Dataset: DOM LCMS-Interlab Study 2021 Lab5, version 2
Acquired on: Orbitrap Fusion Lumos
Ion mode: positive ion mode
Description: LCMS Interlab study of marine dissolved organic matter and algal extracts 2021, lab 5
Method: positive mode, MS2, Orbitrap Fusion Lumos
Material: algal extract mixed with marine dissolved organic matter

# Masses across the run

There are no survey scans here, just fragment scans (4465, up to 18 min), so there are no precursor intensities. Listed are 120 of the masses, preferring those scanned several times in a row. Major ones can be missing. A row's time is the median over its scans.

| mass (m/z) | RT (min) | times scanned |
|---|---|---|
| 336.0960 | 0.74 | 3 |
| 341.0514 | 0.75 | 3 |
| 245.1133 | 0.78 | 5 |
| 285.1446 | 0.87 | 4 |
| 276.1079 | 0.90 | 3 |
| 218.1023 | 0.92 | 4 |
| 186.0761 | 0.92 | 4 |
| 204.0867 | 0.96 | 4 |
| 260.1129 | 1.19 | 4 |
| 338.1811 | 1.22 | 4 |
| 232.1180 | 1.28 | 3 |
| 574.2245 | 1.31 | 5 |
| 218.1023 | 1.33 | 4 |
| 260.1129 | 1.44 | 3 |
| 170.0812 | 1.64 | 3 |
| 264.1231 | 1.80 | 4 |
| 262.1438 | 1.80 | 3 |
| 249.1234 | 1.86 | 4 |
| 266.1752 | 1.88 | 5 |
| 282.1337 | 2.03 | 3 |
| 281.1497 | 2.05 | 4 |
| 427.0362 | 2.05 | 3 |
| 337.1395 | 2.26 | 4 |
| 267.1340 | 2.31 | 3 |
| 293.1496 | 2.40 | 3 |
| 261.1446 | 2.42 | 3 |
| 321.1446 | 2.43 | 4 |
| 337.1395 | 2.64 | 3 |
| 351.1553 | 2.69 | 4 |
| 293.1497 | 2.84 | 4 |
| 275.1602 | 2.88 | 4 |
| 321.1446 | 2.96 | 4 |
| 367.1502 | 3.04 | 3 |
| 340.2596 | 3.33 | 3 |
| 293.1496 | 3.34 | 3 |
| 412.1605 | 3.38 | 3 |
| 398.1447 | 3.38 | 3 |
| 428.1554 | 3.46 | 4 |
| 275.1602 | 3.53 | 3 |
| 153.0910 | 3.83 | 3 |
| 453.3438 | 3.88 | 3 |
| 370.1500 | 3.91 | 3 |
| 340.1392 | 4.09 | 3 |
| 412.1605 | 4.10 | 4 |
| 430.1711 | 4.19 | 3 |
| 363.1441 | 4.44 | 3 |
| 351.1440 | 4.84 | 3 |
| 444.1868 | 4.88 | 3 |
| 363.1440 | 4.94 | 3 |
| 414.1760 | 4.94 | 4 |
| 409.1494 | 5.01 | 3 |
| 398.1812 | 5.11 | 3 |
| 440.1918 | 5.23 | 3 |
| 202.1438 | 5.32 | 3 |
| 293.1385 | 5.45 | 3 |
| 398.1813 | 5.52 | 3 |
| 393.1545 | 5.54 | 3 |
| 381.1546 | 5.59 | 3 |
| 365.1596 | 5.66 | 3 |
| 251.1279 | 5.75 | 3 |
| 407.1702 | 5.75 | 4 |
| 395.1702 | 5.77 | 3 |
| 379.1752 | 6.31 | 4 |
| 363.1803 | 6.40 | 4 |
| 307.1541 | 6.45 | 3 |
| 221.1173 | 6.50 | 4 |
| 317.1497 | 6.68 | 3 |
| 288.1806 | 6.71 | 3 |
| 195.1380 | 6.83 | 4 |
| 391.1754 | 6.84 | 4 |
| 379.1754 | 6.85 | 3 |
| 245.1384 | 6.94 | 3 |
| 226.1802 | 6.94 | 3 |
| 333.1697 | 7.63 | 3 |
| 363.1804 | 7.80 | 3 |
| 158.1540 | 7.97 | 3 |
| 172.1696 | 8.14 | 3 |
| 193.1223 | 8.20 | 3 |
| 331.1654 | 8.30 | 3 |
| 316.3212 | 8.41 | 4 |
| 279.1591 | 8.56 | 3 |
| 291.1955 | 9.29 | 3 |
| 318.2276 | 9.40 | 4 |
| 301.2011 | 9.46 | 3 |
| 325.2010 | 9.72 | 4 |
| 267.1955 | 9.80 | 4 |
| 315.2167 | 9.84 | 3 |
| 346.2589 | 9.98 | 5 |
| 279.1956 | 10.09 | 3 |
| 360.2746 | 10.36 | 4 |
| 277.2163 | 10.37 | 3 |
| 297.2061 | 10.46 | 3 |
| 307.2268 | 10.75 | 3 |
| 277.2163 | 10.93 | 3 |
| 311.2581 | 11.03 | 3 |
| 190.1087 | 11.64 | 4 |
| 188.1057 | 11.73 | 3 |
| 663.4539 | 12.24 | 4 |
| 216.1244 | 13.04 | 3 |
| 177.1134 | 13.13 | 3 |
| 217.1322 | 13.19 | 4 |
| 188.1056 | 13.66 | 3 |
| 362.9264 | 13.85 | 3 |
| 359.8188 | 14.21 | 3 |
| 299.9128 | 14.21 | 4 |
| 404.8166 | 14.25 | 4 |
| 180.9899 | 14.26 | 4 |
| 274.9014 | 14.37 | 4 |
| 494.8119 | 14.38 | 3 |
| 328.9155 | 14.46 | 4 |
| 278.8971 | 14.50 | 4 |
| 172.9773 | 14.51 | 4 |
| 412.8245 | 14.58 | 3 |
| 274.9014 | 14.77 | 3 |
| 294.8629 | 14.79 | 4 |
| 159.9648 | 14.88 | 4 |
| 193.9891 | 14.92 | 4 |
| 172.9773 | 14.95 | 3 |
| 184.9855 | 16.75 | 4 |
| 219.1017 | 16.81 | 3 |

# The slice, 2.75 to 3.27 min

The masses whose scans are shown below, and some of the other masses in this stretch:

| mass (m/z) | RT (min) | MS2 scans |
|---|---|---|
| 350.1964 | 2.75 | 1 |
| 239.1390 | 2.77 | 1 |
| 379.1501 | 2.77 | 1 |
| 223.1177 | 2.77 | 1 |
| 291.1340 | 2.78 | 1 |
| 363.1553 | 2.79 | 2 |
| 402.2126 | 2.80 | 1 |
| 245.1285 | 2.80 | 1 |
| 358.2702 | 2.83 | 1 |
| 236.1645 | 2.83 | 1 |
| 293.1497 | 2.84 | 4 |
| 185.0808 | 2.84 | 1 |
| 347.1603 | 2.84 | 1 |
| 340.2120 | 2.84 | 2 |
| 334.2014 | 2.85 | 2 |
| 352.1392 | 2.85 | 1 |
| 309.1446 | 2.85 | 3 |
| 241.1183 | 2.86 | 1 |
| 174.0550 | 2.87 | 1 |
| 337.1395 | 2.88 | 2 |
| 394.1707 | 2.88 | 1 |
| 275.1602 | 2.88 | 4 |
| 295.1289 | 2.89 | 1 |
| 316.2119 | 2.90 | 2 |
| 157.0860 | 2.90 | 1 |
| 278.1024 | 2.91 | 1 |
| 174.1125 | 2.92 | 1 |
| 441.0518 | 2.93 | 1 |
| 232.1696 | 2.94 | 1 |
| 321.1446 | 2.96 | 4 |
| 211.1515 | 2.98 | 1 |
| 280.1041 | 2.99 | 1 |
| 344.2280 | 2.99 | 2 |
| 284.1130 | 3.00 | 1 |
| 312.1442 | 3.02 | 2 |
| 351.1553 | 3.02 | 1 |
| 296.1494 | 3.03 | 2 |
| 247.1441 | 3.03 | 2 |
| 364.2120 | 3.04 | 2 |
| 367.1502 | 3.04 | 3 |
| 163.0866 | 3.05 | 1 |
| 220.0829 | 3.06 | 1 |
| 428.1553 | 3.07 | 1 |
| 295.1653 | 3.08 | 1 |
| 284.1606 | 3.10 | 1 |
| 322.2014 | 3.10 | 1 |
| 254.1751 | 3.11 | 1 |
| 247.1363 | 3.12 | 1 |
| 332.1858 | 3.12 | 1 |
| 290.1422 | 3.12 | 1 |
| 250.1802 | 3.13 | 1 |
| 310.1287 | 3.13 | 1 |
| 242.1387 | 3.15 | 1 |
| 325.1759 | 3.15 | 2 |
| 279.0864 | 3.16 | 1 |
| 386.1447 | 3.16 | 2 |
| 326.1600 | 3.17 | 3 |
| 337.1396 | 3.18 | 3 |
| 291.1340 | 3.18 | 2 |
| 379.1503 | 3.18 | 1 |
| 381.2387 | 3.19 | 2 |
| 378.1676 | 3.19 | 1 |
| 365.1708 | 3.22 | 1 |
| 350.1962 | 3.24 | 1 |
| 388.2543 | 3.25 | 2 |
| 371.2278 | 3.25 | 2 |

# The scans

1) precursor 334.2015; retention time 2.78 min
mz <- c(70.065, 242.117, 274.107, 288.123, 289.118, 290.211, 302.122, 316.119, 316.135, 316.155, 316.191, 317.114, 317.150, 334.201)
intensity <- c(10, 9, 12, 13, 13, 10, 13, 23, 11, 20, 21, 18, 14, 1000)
Ion formula probably C19H28NO4+.

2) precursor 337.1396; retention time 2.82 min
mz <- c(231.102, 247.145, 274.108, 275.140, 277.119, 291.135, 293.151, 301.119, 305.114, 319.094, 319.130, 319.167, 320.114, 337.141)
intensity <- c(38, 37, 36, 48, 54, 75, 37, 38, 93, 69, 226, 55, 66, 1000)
Ion formula C16H21N2O6+; adduct and structure open. This scan alone may not settle the call.

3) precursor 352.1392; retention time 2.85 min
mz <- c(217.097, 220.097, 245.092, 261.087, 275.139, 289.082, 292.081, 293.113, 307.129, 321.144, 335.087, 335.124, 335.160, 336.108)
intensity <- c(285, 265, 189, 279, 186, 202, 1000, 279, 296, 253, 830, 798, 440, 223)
Ion formula probably C17H22NO7+. Much of the strong signal is not assigned to this ion.

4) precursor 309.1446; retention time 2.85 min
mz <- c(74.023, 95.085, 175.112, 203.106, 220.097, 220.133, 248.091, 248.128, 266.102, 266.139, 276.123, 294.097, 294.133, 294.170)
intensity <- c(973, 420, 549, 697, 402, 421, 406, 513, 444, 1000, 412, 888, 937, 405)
Ion formula C15H21N2O5+; adduct and structure open. This scan alone may not settle the call.
Peak assignments:
- 266.139: C14H20NO4+
- 266.102: C13H16NO5+
- 248.128: C14H18NO3+
- 248.091: C13H14NO4+
- 220.133: C13H18NO2+
- 220.097: C12H14NO3+
- 203.106: C13H15O2+
- 175.112: C12H15O+
- 95.085: C7H11+
- 74.023: C2H4NO2+

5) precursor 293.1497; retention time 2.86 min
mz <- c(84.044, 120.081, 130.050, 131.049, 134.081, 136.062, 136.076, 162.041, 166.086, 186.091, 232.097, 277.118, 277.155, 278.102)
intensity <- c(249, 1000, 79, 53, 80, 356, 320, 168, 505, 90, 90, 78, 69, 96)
Ion formula probably C15H21N2O4+.
Peak assignments:
- 277.118: C14H17N2O4+
- 232.097: C13H14NO3+
- 186.091: C12H12NO+
- 166.086: C9H12NO2+
- 136.076: C8H10NO+
- 134.081: C5H12NO3+
- 131.049: C9H7O+
- 130.050: C5H8NO3+
- 120.081: C8H10N+
- 84.044: C4H6NO+

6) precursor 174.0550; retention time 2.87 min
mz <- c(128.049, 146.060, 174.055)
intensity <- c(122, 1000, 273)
Likely formula C10H7NO2 ([M+H]+, ion C10H8NO2+).
Peak assignments:
- 174.055: C10H8NO2+ (precursor)
- 146.060: C9H8NO+
- 128.049: C9H6N+

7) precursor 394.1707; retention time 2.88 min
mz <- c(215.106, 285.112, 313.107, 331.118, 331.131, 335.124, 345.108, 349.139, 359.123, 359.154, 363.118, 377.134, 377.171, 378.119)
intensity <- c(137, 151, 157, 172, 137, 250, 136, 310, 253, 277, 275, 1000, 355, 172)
Unassigned.

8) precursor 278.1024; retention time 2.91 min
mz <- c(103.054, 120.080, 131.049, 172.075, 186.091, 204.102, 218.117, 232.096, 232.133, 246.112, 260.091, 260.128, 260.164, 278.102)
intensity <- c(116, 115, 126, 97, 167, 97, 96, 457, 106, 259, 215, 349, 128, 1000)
Ion formula C14H16NO5+; adduct and structure open.
Peak assignments:
- 278.102: C14H16NO5+ (precursor)
- 260.091: C14H14NO4+
- 232.096: C13H14NO3+
- 204.102: C12H14NO2+
- 186.091: C12H12NO+
- 172.075: C11H10NO+
- 131.049: C9H7O+
- 120.080: C8H10N+
- 103.054: C8H7+
Possible structures for C14H17NO6 [M+H-H2O]+ (probability):
- 2-[[(1R)-1-carboxy-2-phenylethyl]amino]pentanedioic acid, O=C(O)CCC(NC(Cc1ccccc1)C(=O)O)C(=O)O: 0.15
- O=C(O)CCCC(NC(C(=O)O)c1ccccc1)C(=O)O: 0.04
- something else: 0.81

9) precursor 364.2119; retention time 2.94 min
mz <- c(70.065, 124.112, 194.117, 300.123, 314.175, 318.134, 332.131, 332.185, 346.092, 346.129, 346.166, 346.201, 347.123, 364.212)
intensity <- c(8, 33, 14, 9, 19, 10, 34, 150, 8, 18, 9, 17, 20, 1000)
Likely formula C20H29NO5 ([M+H]+, ion C20H30NO5+).
Peak assignments:
- 364.212: C20H30NO5+ (precursor)
- 346.201: C20H28NO4+
- 332.185: C19H26NO4+
- 314.175: C19H24NO3+
- 194.117: C11H16NO2+
- 124.112: C8H14N+
- 70.065: C4H8N+

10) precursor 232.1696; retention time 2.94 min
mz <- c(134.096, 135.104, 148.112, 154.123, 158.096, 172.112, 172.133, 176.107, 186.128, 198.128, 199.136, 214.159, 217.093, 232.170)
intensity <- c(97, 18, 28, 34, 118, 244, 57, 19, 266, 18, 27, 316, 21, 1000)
Likely formula C15H21NO ([M+H]+, ion C15H22NO+).
Peak assignments:
- 232.170: C15H22NO+ (precursor)
- 214.159: C15H20N+
- 198.128: C14H16N+
- 186.128: C13H16N+
- 176.107: C11H14NO+
- 172.112: C12H14N+
- 158.096: C11H12N+
- 154.123: C9H16NO+
- 148.112: C10H14N+
- 134.096: C9H12N+

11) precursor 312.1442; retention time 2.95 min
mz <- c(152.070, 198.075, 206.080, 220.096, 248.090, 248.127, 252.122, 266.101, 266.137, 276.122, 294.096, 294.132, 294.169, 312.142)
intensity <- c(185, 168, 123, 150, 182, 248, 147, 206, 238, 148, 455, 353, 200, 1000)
Likely formula C15H21NO6 ([M+H]+, ion C15H22NO6+).
Peak assignments:
- 312.142: C15H22NO6+ (precursor)
- 294.132: C15H20NO5+
- 276.122: C15H18NO4+
- 266.137: C14H20NO4+
- 266.101: C13H16NO5+
- 252.122: C13H18NO4+
- 248.127: C14H18NO3+
- 248.090: C13H14NO4+
- 220.096: C12H14NO3+
- 206.080: C11H12NO3+
- 198.075: C9H12NO4+
- 152.070: C8H10NO2+
Possible structures for C15H21NO6 [M+H]+ (probability):
- Domoic acid, CC(=CC=CC(C)C(=O)O)C1CNC(C(=O)O)C1CC(=O)O: 0.39
- something else: 0.61

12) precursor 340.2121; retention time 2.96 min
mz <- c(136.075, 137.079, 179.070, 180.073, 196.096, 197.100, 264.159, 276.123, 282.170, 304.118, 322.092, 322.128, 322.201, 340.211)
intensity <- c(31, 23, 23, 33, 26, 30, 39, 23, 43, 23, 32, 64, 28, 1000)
Losses from the precursor: H2O to 322.201. Fragments with one fitting formula: 136.075 C8H10NO+.

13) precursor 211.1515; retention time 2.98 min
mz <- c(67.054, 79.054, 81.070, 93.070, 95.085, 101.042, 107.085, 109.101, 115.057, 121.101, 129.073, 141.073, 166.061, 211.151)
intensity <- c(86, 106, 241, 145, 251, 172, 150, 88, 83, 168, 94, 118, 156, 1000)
Ion formula C13H23S+; adduct and structure open.
Peak assignments:
- 211.151: C13H23S+ (precursor)
- 141.073: C8H13S+
- 129.073: C7H13S+
- 121.101: C9H13+
- 115.057: C6H11S+
- 109.101: C8H13+
- 107.085: C8H11+
- 101.042: C5H9S+
- 95.085: C7H11+
- 93.070: C7H9+
- 81.070: C6H9+
- 79.054: C6H7+
- 67.054: C5H7+

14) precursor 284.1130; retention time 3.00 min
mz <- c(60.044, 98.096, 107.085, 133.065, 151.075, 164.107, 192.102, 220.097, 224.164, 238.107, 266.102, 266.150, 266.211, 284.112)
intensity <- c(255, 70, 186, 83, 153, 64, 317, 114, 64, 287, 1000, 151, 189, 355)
Likely formula C13H17NO6 ([M+H]+, ion C13H18NO6+).
Peak assignments:
- 284.112: C13H18NO6+ (precursor)
- 266.102: C13H16NO5+
- 238.107: C12H16NO4+
- 220.097: C12H14NO3+
- 192.102: C11H14NO2+
- 164.107: C10H14NO+
- 151.075: C9H11O2+
- 133.065: C9H9O+
- 107.085: C8H11+
- 98.096: C6H12N+
- 60.044: C2H6NO+

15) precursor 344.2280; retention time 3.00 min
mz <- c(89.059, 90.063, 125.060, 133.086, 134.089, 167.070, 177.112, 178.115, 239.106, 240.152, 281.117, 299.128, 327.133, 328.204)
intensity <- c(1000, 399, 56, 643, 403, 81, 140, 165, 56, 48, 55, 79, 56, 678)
[M+NH4]+ of C14H30O8, probably heptaethylene glycol, OCCOCCOCCOCCOCCOCCOCCO. Class: Organooxygen compounds.
Peak assignments:
- 177.112: C8H17O4+ from *CCOCCOCCOCCO
- 167.070: C9H11O3+
- 133.086: C6H13O3+ from *CCOCCOCCO
- 125.060: C7H9O2+
- 89.059: C4H9O2+ from *CCOCCO
Possible structures for C14H30O8 [M+NH4]+ (probability):
- heptaethylene glycol, OCCOCCOCCOCCOCCOCCOCCO: 0.80
- something else: 0.20

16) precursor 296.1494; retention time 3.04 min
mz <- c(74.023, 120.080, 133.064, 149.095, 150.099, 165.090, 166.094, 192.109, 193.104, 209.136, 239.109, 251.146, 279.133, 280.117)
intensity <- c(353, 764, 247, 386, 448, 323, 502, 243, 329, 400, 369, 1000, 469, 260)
Ion formula C15H22NO5+; adduct and structure open. This scan alone may not settle the call. Much of the strong signal is not assigned to this ion.

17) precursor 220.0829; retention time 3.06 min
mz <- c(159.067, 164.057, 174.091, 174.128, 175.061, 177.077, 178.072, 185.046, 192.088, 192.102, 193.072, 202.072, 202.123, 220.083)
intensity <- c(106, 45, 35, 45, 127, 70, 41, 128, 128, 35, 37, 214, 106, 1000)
[M+H]+ of C9H9N5O2; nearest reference CCC(=O)c1cnc2[nH]c(N)nc(=O)c2n1, or a close isomer.
Peak assignments:
- 220.083: C9H10N5O2+ (precursor)
- 202.072: C9H8N5O+
- 193.072: C8H9N4O2+
- 192.088: C8H10N5O+
- 185.046: C9H5N4O+
- 178.072: C7H8N5O+
- 177.077: C8H9N4O+
- 175.061: C8H7N4O+
- 164.057: C6H6N5O+
- 159.067: C8H7N4+

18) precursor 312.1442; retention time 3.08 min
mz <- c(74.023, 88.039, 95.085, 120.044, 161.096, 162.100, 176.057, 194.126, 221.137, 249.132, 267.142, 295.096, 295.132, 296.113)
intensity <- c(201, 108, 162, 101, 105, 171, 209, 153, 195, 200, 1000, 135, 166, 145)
Likely formula C15H21NO6 ([M+H]+, ion C15H22NO6+). Much of the strong signal is not assigned to this ion.

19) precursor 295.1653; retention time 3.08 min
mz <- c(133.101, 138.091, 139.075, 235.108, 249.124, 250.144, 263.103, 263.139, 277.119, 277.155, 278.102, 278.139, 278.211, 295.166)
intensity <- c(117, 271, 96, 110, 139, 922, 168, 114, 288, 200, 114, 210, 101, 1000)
Ion formula probably C15H23N2O4+.
Peak assignments:
- 295.166: C15H23N2O4+ (precursor)
- 278.139: C15H20NO4+
- 277.155: C15H21N2O3+
- 263.139: C14H19N2O3+
- 250.144: C14H20NO3+
- 249.124: C13H17N2O3+
- 235.108: C12H15N2O3+
- 139.075: C8H11O2+
- 138.091: C8H12NO+
- 133.101: C10H13+

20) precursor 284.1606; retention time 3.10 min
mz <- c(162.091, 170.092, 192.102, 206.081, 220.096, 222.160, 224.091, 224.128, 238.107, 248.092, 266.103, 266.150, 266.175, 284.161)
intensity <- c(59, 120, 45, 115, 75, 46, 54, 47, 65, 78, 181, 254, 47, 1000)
Ion formula probably C13H22N3O4+. This ion alone may not settle the call.
Peak assignments:
- 284.161: C13H22N3O4+ (precursor)
- 266.150: C13H20N3O3+
- 238.107: C12H16NO4+
- 224.128: C12H18NO3+
- 224.091: C11H14NO4+
- 222.160: C12H20N3O+
- 220.096: C12H14NO3+
- 206.081: C11H12NO3+
- 192.102: C11H14NO2+
- 170.092: C7H12N3O2+
- 162.091: C10H12NO+

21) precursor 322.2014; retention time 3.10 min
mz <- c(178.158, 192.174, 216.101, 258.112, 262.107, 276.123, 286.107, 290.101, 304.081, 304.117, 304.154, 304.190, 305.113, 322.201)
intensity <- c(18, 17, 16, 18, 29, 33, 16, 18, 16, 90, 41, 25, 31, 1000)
Ion formula probably C18H28NO4+.

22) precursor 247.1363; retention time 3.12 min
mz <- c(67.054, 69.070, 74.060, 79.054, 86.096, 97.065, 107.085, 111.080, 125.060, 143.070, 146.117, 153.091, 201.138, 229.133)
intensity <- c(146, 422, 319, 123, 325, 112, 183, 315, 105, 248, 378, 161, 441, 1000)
Fragments with one fitting formula: 143.070 C7H11O3+, 111.080 C7H11O+, 97.065 C6H9O+, 74.060 C3H8NO+, 69.070 C5H9+, 67.054 C5H7+.

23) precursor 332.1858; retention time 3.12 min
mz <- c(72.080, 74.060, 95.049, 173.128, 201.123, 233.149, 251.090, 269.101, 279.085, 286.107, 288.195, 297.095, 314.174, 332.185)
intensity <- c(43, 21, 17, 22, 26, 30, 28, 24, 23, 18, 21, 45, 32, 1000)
Ion formula probably C19H26NO4+.
Peak assignments:
- 332.185: C19H26NO4+ (precursor)
- 314.174: C19H24NO3+
- 288.195: C18H26NO2+
- 95.049: C6H7O+
- 74.060: C3H8NO+
- 72.080: C4H10N+

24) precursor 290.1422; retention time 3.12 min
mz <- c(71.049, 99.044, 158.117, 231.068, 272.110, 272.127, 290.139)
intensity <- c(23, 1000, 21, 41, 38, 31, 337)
Ion formula C13H24NO4S+; adduct and structure open.
Peak assignments:
- 290.139: C13H24NO4S+ (precursor)
- 231.068: C10H15O4S+
- 99.044: C5H7O2+

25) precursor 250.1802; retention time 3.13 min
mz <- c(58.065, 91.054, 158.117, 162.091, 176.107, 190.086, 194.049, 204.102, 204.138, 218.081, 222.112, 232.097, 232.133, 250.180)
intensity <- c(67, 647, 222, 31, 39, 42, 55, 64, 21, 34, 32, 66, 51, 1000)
Ion formula C15H24NO2+; adduct and structure open. This scan alone may not settle the call.
Peak assignments:
- 250.180: C15H24NO2+ (precursor)
- 176.107: C11H14NO+
- 162.091: C10H12NO+
- 158.117: C8H16NO2+
- 91.054: C7H7+
- 58.065: C3H8N+
Possible structures (probability):
- C[N+](C)(CCCCCC(=O)O)Cc1ccccc1 as [M]+ (in silico): 0.08
- 8-(benzylamino)octanoic acid, O=C(O)CCCCCCCNCc1ccccc1 as [M+H]+: 0.03
- something else: 0.89

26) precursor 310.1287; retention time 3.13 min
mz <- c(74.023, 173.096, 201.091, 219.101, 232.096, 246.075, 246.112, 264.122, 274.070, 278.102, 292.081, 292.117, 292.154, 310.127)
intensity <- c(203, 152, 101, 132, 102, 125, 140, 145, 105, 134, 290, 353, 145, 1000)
Likely formula C15H19NO6 ([M+H]+, ion C15H20NO6+).
Peak assignments:
- 310.127: C15H20NO6+ (precursor)
- 292.117: C15H18NO5+
- 278.102: C14H16NO5+
- 264.122: C14H18NO4+
- 246.112: C14H16NO3+
- 246.075: C13H12NO4+
- 232.096: C13H14NO3+
- 219.101: C13H15O3+
- 201.091: C13H13O2+
- 173.096: C12H13O+
- 74.023: C2H4NO2+

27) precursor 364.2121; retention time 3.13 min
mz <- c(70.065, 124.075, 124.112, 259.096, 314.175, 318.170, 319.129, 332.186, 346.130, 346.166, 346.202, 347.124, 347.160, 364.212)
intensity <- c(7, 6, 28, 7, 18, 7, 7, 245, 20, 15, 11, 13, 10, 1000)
Likely formula C20H29NO5 ([M+H]+, ion C20H30NO5+).
Peak assignments:
- 364.212: C20H30NO5+ (precursor)
- 346.202: C20H28NO4+
- 332.186: C19H26NO4+
- 314.175: C19H24NO3+
- 124.112: C8H14N+

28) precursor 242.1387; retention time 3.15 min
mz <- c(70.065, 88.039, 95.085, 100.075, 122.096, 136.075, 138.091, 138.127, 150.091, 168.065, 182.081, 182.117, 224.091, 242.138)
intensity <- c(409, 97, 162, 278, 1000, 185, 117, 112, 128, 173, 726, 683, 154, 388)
[M+H]+ of C12H19NO4; best candidate, uncertain: C=C(C)C1CNC(C(=O)OC)C1CC(=O)OC. Class: Carboxylic acids and derivatives.
Peak assignments:
- 242.138: C12H20NO4+ (precursor)
- 182.117: C10H16NO2+
- 182.081: C9H12NO3+
- 168.065: C8H10NO3+
- 150.091: C9H12NO+
- 138.127: C9H16N+
- 138.091: C8H12NO+
- 136.075: C8H10NO+
- 122.096: C8H12N+
- 100.075: C5H10NO+
- 95.085: C7H11+
- 88.039: C3H6NO2+
- 70.065: C4H8N+
Possible structures for C12H19NO4 [M+H]+ (probability):
- C=C(C)C1CNC(C(=O)OC)C1CC(=O)OC: 0.55
- something else: 0.45

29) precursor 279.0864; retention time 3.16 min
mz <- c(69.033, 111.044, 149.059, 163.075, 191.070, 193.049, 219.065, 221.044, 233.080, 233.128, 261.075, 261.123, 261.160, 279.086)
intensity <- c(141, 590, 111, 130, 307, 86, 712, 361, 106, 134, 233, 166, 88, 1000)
Ion formula C14H15O6+; adduct and structure open.
Peak assignments:
- 279.086: C14H15O6+ (precursor)
- 261.075: C14H13O5+
- 233.080: C13H13O4+
- 221.044: C11H9O5+
- 219.065: C12H11O4+
- 193.049: C10H9O4+
- 191.070: C11H11O3+
- 163.075: C10H11O2+
- 149.059: C9H9O2+
- 111.044: C6H7O2+
- 69.033: C4H5O+

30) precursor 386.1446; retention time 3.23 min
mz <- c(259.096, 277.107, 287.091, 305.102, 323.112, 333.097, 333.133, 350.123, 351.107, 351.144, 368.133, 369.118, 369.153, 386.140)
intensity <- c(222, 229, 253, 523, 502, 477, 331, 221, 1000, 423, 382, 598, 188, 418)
Ion formula C17H24NO9+; adduct and structure open.
Peak assignments:
- 386.140: C17H24NO9+ (precursor)
- 369.118: C17H21O9+
- 368.133: C17H22NO8+
- 351.107: C17H19O8+
- 350.123: C17H20NO7+
- 333.097: C17H17O7+
- 323.112: C16H19O7+
- 305.102: C16H17O6+
- 287.091: C16H15O5+
- 277.107: C15H17O5+
- 259.096: C15H15O4+

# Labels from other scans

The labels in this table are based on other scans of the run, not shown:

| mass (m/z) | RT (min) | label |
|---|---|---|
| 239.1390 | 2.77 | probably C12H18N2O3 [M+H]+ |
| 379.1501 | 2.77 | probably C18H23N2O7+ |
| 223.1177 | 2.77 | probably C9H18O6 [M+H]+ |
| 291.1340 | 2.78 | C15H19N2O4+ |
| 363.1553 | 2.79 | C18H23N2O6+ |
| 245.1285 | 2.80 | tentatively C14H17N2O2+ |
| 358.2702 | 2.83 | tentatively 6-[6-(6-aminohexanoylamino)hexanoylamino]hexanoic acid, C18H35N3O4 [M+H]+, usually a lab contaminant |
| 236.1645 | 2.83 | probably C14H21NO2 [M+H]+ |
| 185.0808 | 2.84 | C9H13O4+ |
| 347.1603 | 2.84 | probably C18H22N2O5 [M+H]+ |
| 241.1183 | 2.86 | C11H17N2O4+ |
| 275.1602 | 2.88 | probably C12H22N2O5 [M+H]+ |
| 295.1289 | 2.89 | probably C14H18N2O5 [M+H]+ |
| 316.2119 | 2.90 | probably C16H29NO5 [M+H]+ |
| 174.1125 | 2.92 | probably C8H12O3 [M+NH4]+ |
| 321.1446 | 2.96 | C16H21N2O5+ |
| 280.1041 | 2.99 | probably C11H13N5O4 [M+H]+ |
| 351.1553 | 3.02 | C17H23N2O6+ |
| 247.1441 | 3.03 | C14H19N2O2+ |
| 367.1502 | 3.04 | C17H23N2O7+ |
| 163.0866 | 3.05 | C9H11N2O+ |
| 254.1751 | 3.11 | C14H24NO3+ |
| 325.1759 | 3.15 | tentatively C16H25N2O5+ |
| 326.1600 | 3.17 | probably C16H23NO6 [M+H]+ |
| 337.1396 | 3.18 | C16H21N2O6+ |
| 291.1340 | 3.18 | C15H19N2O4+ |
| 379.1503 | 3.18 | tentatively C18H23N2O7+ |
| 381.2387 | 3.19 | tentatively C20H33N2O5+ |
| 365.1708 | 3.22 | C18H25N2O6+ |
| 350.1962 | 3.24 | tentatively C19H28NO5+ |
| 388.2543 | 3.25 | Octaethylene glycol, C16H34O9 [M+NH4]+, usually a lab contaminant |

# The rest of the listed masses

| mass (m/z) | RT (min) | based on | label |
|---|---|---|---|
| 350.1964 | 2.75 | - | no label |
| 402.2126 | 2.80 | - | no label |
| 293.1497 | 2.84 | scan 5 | tentatively C15H21N2O4+ |
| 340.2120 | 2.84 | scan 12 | no label |
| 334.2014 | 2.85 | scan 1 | tentatively C19H28NO4+ |
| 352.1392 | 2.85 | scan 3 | tentatively C17H22NO7+ (the spectrum may be mixed) |
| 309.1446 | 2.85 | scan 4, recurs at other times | probably C15H21N2O5+ (perhaps background, or a peak's tail) |
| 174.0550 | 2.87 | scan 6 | probably C10H7NO2 [M+H]+ |
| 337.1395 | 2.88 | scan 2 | probably C16H21N2O6+ |
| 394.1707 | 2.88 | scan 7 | no label |
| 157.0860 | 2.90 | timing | probably [M+H]+ of the molecule that gives 174.1125 (C8H12O3) |
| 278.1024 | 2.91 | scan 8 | C14H16NO5+ |
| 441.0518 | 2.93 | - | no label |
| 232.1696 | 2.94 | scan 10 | probably C15H21NO [M+H]+ |
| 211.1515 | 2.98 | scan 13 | C13H23S+ |
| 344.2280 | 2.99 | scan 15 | likely heptaethylene glycol, C14H30O8 [M+NH4]+, usually a lab contaminant |
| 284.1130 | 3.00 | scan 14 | probably C13H17NO6 [M+H]+ |
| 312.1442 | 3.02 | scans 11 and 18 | probably C15H21NO6 [M+H]+ |
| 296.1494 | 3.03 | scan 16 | probably C15H22NO5+ (the spectrum may be mixed) |
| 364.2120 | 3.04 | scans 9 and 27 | probably C20H29NO5 [M+H]+ |
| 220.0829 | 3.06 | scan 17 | tentatively CCC(=O)c1cnc2[nH]c(N)nc(=O)c2n1 or an isomer, C9H9N5O2 [M+H]+ |
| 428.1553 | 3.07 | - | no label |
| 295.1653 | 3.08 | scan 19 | tentatively C15H23N2O4+ |
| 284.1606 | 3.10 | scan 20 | tentatively C13H22N3O4+ |
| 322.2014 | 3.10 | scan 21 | tentatively C18H28NO4+ |
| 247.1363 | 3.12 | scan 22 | no label |
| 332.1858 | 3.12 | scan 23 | tentatively C19H26NO4+ |
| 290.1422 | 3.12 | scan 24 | C13H24NO4S+ |
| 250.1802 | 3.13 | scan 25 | probably C15H24NO2+ |
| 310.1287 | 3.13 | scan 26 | probably C15H19NO6 [M+H]+ |
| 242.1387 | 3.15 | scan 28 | tentatively C=C(C)C1CNC(C(=O)OC)C1CC(=O)OC, C12H19NO4 [M+H]+ |
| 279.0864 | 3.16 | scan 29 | C14H15O6+ |
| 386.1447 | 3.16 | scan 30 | C17H24NO9+ |
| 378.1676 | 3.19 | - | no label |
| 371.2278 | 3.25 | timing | probably [M+H]+ of the molecule that gives 388.2543 (Octaethylene glycol), usually a lab contaminant |

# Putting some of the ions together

- At 2.92 min, 2 masses probably come from one molecule, C8H12O3: 174.1125 [M+NH4]+ and 157.0860 [M+H]+.
- At 3.25 min, 2 masses probably come from one molecule, Octaethylene glycol (C16H34O9), usually a lab contaminant: 388.2543 [M+NH4]+ and 371.2278 [M+H]+.